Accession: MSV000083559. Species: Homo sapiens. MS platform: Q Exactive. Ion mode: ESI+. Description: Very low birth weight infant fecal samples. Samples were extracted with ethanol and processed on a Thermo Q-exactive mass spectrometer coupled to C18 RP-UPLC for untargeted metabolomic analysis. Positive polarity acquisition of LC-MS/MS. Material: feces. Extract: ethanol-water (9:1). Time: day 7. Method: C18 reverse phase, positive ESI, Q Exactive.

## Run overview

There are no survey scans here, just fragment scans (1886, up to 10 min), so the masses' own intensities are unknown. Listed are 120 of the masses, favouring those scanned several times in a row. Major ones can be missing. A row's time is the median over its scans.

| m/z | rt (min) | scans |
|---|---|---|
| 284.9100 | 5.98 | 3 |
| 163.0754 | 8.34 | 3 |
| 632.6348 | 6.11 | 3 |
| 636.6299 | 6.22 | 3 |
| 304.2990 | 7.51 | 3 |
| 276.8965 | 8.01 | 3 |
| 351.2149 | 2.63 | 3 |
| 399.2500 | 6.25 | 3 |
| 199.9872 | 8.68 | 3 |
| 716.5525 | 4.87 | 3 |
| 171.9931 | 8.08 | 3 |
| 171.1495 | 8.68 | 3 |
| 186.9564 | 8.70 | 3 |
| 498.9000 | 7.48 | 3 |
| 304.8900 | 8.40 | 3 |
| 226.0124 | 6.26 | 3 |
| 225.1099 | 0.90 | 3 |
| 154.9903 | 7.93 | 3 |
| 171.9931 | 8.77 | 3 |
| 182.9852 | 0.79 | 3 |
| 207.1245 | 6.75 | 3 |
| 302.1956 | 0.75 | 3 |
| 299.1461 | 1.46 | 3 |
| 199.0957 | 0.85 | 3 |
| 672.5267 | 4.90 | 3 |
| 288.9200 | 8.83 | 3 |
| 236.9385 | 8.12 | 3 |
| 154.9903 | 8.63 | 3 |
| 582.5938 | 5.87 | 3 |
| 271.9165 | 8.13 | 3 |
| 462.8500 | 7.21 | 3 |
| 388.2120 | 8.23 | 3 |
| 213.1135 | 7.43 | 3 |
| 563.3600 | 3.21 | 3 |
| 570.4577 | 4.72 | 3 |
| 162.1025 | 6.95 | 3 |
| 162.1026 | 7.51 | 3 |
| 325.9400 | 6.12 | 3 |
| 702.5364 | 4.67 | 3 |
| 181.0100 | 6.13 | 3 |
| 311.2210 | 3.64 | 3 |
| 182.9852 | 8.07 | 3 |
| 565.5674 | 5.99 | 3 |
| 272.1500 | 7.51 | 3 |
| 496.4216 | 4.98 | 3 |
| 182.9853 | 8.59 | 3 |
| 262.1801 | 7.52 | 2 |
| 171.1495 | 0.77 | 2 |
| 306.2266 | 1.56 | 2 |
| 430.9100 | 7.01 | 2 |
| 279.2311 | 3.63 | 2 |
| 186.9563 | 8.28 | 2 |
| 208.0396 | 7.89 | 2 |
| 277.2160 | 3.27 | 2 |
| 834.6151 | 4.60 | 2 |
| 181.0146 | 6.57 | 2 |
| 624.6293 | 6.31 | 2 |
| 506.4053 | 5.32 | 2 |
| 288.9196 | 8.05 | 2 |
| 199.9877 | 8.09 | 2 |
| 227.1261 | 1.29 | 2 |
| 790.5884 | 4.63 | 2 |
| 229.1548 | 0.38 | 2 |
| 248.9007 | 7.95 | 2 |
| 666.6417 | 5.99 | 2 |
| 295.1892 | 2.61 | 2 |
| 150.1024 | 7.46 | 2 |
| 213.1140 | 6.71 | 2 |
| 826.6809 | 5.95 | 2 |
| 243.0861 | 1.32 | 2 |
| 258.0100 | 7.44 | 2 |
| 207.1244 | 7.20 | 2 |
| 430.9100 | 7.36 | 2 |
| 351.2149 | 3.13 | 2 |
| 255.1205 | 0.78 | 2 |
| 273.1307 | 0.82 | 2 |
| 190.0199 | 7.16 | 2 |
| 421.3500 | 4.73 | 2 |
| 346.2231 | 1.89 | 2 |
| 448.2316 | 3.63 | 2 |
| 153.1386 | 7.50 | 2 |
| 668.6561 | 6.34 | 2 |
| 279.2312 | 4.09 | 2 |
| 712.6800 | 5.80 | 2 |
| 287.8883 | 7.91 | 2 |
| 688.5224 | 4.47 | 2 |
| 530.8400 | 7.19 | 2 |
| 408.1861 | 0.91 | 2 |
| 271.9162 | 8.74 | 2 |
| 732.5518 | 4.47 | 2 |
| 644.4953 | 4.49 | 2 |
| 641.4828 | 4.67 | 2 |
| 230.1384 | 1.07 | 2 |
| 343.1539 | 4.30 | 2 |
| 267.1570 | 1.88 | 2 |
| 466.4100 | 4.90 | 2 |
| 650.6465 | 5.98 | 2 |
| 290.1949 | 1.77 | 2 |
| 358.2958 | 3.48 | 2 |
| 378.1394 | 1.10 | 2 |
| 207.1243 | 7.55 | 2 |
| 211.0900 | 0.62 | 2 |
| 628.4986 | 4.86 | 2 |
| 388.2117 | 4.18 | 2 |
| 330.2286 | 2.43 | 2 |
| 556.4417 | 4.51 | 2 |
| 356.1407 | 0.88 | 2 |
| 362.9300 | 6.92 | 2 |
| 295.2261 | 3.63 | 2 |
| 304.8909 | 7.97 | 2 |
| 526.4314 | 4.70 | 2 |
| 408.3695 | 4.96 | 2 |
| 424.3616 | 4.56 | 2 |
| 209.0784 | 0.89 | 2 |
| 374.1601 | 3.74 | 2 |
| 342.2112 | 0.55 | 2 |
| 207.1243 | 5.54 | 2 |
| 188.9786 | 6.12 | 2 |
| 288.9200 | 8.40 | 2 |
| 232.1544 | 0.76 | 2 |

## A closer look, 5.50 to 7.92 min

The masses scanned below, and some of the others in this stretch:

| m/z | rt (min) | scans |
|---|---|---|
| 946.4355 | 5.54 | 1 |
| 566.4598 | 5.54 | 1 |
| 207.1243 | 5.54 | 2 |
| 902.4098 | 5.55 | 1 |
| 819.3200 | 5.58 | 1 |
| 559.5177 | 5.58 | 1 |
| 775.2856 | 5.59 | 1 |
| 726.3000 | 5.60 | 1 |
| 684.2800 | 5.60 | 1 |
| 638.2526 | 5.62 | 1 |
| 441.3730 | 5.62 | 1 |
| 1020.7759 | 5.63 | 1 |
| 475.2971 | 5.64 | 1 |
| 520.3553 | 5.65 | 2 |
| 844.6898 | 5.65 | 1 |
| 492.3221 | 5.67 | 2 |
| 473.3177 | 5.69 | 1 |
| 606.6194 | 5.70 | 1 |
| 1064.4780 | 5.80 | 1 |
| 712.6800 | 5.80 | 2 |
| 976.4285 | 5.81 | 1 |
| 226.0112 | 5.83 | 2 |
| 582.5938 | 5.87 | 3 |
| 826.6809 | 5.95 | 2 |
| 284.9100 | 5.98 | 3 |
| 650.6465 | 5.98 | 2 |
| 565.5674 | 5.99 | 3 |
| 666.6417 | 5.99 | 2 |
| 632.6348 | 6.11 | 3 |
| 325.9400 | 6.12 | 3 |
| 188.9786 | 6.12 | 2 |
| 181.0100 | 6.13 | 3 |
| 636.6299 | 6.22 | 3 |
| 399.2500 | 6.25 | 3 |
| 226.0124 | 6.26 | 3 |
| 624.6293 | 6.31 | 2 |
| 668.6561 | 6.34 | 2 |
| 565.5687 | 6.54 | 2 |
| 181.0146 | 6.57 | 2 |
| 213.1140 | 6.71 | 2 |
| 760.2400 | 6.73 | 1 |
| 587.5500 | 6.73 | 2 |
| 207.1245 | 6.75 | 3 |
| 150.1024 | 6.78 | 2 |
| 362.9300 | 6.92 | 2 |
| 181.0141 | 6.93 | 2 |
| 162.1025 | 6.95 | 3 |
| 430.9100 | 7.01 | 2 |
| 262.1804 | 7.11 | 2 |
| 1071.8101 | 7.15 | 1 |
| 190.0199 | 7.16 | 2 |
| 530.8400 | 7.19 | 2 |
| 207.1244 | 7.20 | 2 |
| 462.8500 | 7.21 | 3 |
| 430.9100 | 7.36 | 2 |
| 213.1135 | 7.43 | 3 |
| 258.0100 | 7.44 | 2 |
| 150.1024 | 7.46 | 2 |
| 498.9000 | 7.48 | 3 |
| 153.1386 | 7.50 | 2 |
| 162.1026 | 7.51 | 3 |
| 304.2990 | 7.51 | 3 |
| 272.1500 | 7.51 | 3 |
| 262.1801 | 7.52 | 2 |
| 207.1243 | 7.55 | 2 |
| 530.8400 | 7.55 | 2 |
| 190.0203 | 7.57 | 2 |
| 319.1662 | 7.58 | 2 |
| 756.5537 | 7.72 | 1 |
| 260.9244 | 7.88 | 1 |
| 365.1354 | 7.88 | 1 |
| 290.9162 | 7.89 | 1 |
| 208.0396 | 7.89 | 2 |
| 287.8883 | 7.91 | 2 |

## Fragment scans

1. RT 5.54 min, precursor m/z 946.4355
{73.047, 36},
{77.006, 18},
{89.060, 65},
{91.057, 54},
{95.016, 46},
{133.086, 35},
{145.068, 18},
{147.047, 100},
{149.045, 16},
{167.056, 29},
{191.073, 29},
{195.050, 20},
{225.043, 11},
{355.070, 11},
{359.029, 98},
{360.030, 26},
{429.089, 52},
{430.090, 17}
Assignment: By mass alone: 89.060 C4H9O2+. Commonly read as 89.060 (polyethylene glycol unit), though other structures fit.

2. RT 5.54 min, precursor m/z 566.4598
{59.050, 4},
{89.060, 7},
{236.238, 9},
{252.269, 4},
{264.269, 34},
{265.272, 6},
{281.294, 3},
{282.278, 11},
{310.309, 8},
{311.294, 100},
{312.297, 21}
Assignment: Ion formula C30H64NO8+; adduct and structure open.
Peak formulas, by exact mass:
  236.238 = C16H30N+
  264.269 = C18H34N+
  282.278 = C18H36NO+
  310.309 = C20H40NO+
  311.294 = C20H39O2+

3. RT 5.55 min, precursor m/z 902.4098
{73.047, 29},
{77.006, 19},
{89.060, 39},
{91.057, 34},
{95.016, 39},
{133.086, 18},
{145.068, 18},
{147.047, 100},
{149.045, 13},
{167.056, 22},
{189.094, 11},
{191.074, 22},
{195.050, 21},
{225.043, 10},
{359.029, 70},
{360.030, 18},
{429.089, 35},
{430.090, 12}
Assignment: By mass alone: 89.060 C4H9O2+. Commonly read as 89.060 (polyethylene glycol unit), though other structures fit.

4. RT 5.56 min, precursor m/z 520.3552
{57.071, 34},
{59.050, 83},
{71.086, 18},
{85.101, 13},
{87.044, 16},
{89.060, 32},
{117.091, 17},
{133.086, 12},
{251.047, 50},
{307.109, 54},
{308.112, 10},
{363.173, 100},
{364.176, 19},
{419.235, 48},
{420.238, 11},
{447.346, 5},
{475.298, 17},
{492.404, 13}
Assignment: Ion C30H51NO4P+, likely [M+NH4]+ of C30H47O4P; structure open. This scan alone may not settle the call.
Peak formulas, by exact mass:
  57.071 = C4H9+
  59.050 = C3H7O+
  71.086 = C5H11+
  85.101 = C6H13+
  251.047 = C12H12O4P+
  307.109 = C16H20O4P+
  363.173 = C20H28O4P+ loss of C10H23N
  419.235 = C24H36O4P+ loss of C6H15N
  475.298 = C28H44O4P+ loss of C2H7N
Possible structures for C30H47O4P [M+NH4]+ (probability):
  bis(2,4-ditert-butylphenyl) ethyl phosphate, CCOP(=O)(Oc1ccc(C(C)(C)C)cc1C(C)(C)C)Oc1ccc(C(C)(C)C)cc1C(C)(C)C: 0.35
  not listed: 0.65

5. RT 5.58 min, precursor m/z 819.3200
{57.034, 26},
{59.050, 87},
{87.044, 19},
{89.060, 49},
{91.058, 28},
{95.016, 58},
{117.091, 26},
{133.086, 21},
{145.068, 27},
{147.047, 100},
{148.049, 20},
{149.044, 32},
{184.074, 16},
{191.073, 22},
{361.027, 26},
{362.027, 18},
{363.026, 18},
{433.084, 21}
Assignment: By mass alone: 89.060 C4H9O2+, 87.044 C4H7O2+, 59.050 C3H7O+, 57.034 C3H5O+. Commonly read as 89.060 (polyethylene glycol unit), though other structures fit.

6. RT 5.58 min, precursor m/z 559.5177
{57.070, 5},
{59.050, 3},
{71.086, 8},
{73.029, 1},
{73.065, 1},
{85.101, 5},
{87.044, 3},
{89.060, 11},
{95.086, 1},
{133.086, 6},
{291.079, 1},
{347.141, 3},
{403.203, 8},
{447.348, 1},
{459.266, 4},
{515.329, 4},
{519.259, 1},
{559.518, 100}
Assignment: Tentatively N-[2-(hexadecanoylamino)ethyl]hexadecanamide, CCCCCCCCCCCCCCCC(=O)NCCNC(=O)CCCCCCCCCCCCCCC or a related isomer (C34H68N2O2, [M+Na]+). This ion alone may not settle the call.
Peak formulas, by exact mass:
  57.070 = C4H9+
  59.050 = C3H7O+
  71.086 = C5H11+
  73.029 = C3H5O2+
  73.065 = C4H9O+
  85.101 = C6H13+
  87.044 = C4H7O2+
  95.086 = C7H11+
  559.518 = C34H68N2NaO2+ precursor

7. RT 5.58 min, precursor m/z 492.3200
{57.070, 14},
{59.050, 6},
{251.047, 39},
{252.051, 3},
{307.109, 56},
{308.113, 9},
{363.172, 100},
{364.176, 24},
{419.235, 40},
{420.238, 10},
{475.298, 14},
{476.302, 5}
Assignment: Tentatively bis(2,4-ditert-butylphenyl) hydrogen phosphate, CC(C)(C)c1ccc(OP(=O)(O)Oc2ccc(C(C)(C)C)cc2C(C)(C)C)c(C(C)(C)C)c1 (C28H43O4P, [M+NH4]+). Likely class: Organic phosphoric acids and derivatives.
Peak formulas, by exact mass:
  57.070 = C4H9+
  59.050 = C3H7O+
  251.047 = C12H12O4P+
  307.109 = C16H20O4P+ loss of C12H27N
  363.172 = C20H28O4P+ loss of C8H19N
  419.235 = C24H36O4P+ loss of C4H11N
  475.298 = C28H44O4P+ loss of NH3
Possible structures for C28H43O4P [M+NH4]+ (probability):
  bis(2,4-ditert-butylphenyl) hydrogen phosphate, CC(C)(C)c1ccc(OP(=O)(O)Oc2ccc(C(C)(C)C)cc2C(C)(C)C)c(C(C)(C)C)c1: 0.64
  bis(2,6-ditert-butylphenyl) hydrogen phosphate, CC(C)(C)c1cccc(C(C)(C)C)c1OP(=O)(O)Oc1c(C(C)(C)C)cccc1C(C)(C)C: 0.04
  bis(3,5-ditert-butylphenyl) hydrogen phosphate, CC(C)(C)c1cc(OP(=O)(O)Oc2cc(C(C)(C)C)cc(C(C)(C)C)c2)cc(C(C)(C)C)c1: 0.03
  not listed: 0.29

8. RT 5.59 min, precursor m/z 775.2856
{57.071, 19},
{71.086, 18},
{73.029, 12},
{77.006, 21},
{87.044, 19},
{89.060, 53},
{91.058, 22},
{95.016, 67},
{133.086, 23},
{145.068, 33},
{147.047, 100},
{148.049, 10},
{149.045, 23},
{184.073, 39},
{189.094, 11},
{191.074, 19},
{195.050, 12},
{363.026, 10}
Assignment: By mass alone: 89.060 C4H9O2+, 87.044 C4H7O2+, 73.029 C3H5O2+, 71.086 C5H11+, 57.071 C4H9+. Commonly read as 89.060 (polyethylene glycol unit), though other structures fit.

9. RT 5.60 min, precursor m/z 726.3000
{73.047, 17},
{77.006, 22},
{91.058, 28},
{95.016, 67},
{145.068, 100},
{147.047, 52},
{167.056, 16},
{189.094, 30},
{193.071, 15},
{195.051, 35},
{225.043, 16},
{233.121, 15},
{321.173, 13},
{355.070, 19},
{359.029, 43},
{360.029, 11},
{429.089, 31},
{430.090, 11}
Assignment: Formula candidates: C39H49N3NaO5S2+, score 0.13.

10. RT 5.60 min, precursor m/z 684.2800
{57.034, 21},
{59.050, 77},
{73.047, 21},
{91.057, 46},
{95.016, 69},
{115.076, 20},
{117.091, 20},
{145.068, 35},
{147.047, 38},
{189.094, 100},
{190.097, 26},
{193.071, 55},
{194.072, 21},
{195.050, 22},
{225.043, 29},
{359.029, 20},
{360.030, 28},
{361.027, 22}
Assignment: By mass alone: 59.050 C3H7O+, 57.034 C3H5O+.

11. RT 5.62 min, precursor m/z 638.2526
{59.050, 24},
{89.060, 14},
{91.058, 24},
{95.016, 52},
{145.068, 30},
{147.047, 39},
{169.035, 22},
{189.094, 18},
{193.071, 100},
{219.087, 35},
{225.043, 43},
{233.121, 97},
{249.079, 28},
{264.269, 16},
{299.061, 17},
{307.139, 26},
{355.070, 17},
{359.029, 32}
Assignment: By mass alone: 89.060 C4H9O2+, 59.050 C3H7O+.

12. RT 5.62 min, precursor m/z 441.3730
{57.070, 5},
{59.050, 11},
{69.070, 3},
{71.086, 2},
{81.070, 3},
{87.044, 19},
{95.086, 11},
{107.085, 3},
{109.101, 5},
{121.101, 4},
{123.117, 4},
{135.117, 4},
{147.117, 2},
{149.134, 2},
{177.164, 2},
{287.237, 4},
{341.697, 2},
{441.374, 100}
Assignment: Ion C30H49O2+, likely [M+H]+ of C30H48O2; structure open. Likely class: Prenol lipids.
Peak formulas, by exact mass:
  57.070 = C4H9+
  59.050 = C3H7O+
  69.070 = C5H9+
  71.086 = C5H11+
  81.070 = C6H9+
  87.044 = C4H7O2+
  95.086 = C7H11+
  107.085 = C8H11+
  109.101 = C8H13+
  121.101 = C9H13+
  123.117 = C9H15+
  135.117 = C10H15+
  147.117 = C11H15+
  177.164 = C13H21+
  287.237 = C20H31O+ loss of C10H18O
  441.374 = C30H49O2+ precursor

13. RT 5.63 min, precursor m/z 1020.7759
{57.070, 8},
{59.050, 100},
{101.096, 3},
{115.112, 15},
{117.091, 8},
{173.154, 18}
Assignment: By mass alone: 59.050 C3H7O+, 57.070 C4H9+.

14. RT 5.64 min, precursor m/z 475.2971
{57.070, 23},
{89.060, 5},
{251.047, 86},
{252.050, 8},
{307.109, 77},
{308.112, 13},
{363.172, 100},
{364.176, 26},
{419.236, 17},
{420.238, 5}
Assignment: Elutes with scan 7, and together they fit one molecule, C28H43O4P, as [M+NH4]+ there and [M+H]+ here. That would make the ion C28H44O4P+.
Peak formulas, by exact mass:
  57.070 = C4H9+
  251.047 = C12H12O4P+
  307.109 = C16H20O4P+ loss of C12H24
  363.172 = C20H28O4P+ loss of C8H16
  419.236 = C24H36O4P+ loss of C4H8

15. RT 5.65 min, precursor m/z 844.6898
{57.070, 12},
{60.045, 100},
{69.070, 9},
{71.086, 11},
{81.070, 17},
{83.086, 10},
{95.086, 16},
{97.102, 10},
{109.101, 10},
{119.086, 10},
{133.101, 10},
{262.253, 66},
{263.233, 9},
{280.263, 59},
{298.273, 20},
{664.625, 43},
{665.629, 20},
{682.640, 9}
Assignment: Tentatively the lipid HexCer 42:1;O4 (C48H93NO10, [M+H]+).
Peak formulas, by exact mass:
  57.070 = C4H9+
  60.045 = C2H6NO+
  69.070 = C5H9+
  71.086 = C5H11+
  81.070 = C6H9+
  83.086 = C6H11+
  95.086 = C7H11+
  97.102 = C7H13+
  109.101 = C8H13+
  119.086 = C9H11+
  133.101 = C10H13+
  262.253 = C18H32N+
  280.263 = C18H34NO+
  298.273 = C18H36NO2+
  664.625 = C42H82NO4+ loss of C6H12O6

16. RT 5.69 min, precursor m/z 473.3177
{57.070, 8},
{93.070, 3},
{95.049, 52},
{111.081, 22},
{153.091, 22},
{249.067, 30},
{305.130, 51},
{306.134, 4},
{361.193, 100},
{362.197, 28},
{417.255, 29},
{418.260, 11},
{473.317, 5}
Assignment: Ion C29H46O3P+, likely [M+H]+ of C29H45O3P; structure open.
Peak formulas, by exact mass:
  57.070 = C4H9+
  249.067 = C13H14O3P+
  305.130 = C17H22O3P+ loss of C12H24
  361.193 = C21H30O3P+ loss of C8H16
  417.255 = C25H38O3P+ loss of C4H8
  473.317 = C29H46O3P+ precursor
Possible structures for C29H45O3P [M+H]+ (probability):
  CC(C)(C)c1ccc(OP(C)(=O)Oc2ccc(C(C)(C)C)cc2C(C)(C)C)c(C(C)(C)C)c1: 0.25
  bis(2,4-ditert-butylphenyl) methyl phosphite, COP(Oc1ccc(C(C)(C)C)cc1C(C)(C)C)Oc1ccc(C(C)(C)C)cc1C(C)(C)C: 0.14
  Cc1cc(C(C)(C)C)c(OP(O)Oc2ccc(C(C)(C)C)cc2C(C)(C)C)c(C(C)(C)C)c1: 0.11
  not listed: 0.50

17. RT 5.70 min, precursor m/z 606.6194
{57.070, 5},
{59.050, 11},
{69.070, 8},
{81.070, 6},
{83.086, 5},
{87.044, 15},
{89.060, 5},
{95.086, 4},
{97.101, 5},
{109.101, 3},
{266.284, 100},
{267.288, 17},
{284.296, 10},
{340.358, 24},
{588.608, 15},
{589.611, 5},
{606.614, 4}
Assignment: Ion formula C40H80NO2+; adduct and structure open.
Peak formulas, by exact mass:
  57.070 = C4H9+
  59.050 = C3H7O+
  69.070 = C5H9+
  81.070 = C6H9+
  83.086 = C6H11+
  87.044 = C4H7O2+
  97.101 = C7H13+
  266.284 = C18H36N+
  284.296 = C18H38NO+
  340.358 = C22H46NO+
  588.608 = C40H78NO+ loss of H2O
  606.614 = C40H80NO2+ precursor

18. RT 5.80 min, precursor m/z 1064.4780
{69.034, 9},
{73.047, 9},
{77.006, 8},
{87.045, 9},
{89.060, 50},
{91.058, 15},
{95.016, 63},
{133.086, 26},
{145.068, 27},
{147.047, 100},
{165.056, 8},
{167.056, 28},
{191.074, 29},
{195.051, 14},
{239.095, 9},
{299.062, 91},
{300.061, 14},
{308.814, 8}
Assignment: By mass alone: 89.060 C4H9O2+, 87.045 C4H7O2+, 69.034 C4H5O+. Commonly read as 89.060 (polyethylene glycol unit), though other structures fit.

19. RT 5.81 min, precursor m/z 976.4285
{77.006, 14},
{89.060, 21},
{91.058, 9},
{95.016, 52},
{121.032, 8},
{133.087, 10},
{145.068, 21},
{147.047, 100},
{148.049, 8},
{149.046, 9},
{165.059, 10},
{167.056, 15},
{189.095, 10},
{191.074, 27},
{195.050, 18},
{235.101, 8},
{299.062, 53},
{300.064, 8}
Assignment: By mass alone: 133.087 C6H13O3+, 89.060 C4H9O2+. Commonly read as 89.060 (polyethylene glycol unit), though other structures fit.

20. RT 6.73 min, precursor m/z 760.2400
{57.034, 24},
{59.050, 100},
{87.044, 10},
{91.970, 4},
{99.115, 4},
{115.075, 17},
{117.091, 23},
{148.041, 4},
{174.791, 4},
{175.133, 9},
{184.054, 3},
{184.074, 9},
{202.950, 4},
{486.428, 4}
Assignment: By mass alone: 87.044 C4H7O2+, 59.050 C3H7O+, 57.034 C3H5O+.

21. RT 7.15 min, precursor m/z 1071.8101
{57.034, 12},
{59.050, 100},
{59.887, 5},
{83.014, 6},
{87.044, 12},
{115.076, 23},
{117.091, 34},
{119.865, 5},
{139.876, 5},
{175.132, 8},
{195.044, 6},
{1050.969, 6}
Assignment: By mass alone: 87.044 C4H7O2+, 83.014 C4H3O2+, 59.050 C3H7O+, 57.034 C3H5O+.

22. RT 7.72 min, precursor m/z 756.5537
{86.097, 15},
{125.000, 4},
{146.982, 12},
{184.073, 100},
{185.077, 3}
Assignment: Ion C42H79NO8P+, likely [M+H]+ of C42H78NO8P; structure open.
Peak formulas, by exact mass:
  86.097 = C5H12N+
  125.000 = C2H6O4P+
  184.073 = C5H15NO4P+

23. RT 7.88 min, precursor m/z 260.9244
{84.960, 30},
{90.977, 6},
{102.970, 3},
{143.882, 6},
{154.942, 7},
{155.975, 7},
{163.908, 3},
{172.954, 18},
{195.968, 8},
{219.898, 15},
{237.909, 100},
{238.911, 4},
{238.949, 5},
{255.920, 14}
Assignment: Likely inorganic or metal-containing ion.

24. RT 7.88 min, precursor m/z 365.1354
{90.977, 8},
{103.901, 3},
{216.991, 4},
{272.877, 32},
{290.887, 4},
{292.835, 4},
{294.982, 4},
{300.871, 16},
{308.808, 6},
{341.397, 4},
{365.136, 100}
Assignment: Ion formula C20H22NaO5+; adduct and structure open. This ion alone may not settle the call.

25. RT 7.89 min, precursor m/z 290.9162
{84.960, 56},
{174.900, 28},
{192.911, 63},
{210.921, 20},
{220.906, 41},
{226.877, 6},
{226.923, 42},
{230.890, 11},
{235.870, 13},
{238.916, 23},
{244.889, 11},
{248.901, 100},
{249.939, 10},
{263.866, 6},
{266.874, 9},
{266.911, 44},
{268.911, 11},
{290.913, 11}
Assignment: Likely inorganic or metal-containing ion.

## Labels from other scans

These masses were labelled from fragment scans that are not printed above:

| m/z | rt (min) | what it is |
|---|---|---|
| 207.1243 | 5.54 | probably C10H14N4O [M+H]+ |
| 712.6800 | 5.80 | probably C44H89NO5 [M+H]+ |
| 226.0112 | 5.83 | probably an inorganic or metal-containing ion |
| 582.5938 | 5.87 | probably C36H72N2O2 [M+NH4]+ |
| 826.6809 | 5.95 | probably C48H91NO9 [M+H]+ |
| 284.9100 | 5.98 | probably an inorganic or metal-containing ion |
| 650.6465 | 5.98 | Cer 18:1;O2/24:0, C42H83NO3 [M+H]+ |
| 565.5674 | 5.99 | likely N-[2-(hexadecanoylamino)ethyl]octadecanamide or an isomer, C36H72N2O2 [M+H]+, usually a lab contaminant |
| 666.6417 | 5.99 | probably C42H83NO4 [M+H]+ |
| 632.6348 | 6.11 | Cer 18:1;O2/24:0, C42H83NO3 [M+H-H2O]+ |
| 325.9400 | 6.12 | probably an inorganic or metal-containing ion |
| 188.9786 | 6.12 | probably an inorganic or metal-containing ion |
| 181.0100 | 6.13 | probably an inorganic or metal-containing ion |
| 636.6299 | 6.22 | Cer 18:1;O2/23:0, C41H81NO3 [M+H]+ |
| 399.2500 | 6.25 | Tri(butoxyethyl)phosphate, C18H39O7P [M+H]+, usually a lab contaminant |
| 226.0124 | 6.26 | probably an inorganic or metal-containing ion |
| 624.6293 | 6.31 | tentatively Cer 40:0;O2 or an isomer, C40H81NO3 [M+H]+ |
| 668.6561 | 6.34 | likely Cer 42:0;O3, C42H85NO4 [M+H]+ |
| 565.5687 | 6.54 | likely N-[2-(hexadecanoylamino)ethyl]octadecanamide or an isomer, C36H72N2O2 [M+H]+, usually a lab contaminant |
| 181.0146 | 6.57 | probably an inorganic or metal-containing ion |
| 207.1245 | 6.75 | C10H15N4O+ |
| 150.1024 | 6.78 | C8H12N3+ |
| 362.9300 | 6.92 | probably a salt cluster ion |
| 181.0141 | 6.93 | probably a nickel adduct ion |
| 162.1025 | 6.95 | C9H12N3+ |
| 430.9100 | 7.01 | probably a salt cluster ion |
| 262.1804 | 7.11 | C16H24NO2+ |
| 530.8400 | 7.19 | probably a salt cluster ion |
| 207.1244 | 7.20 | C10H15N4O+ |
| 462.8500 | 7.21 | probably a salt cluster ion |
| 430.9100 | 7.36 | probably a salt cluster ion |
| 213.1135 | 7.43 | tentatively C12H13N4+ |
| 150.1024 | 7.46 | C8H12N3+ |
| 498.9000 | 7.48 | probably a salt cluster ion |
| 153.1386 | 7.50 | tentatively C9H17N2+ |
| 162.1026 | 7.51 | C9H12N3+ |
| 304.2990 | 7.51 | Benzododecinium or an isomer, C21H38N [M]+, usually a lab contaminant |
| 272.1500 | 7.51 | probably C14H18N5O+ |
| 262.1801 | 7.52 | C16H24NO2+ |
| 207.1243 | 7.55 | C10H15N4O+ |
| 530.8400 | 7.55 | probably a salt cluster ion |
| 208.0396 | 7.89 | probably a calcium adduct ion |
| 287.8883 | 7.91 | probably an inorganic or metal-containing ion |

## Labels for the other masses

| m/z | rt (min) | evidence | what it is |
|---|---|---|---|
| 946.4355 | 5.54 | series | likely an ethoxylated polymer, in a series 44.026 Da apart in neutral mass |
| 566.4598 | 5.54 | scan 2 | C30H64NO8+ |
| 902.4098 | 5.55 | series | likely an ethoxylated polymer, in a series 44.026 Da apart in neutral mass |
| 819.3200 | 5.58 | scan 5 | not assigned |
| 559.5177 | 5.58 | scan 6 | tentatively N-[2-(hexadecanoylamino)ethyl]hexadecanamide or an isomer, C34H68N2O2 [M+Na]+, usually a lab contaminant |
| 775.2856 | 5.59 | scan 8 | not assigned |
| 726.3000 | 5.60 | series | likely an ethoxylated polymer, in a series 44.026 Da apart in neutral mass |
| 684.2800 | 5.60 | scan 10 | not assigned |
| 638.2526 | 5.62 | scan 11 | not assigned |
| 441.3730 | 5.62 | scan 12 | probably C30H48O2 [M+H]+ |
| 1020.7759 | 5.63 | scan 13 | not assigned |
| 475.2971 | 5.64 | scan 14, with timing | probably [M+H]+ of the molecule that gives 492.3221 (C28H43O4P), usually a lab contaminant |
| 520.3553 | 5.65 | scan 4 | probably C30H47O4P [M+NH4]+ |
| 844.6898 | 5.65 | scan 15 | tentatively HexCer 42:1;O4, C48H93NO10 [M+H]+ |
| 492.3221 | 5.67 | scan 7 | tentatively bis(2,4-ditert-butylphenyl) hydrogen phosphate, C28H43O4P [M+NH4]+, usually a lab contaminant |
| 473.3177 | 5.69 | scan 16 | probably C29H45O3P [M+H]+ |
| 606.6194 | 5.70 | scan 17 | C40H80NO2+ |
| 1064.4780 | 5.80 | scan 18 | not assigned |
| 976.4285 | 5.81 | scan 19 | not assigned |
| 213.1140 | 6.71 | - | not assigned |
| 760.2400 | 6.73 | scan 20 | not assigned |
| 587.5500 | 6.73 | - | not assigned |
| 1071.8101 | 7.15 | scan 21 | not assigned |
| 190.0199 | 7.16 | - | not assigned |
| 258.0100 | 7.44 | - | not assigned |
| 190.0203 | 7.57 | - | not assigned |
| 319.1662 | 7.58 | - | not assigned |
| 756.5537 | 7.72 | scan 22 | probably C42H78NO8P [M+H]+ |
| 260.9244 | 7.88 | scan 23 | probably an inorganic or metal-containing ion |
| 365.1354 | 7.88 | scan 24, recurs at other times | probably C20H22NaO5+ (perhaps background, or a peak's tail) |
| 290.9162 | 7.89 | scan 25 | probably an inorganic or metal-containing ion |

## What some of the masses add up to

- At 5.67 min, 2 masses probably come from one molecule, tentatively bis(2,4-ditert-butylphenyl) hydrogen phosphate (C28H43O4P), usually a lab contaminant: 492.3221 [M+NH4]+ and 475.2971 [M+H]+.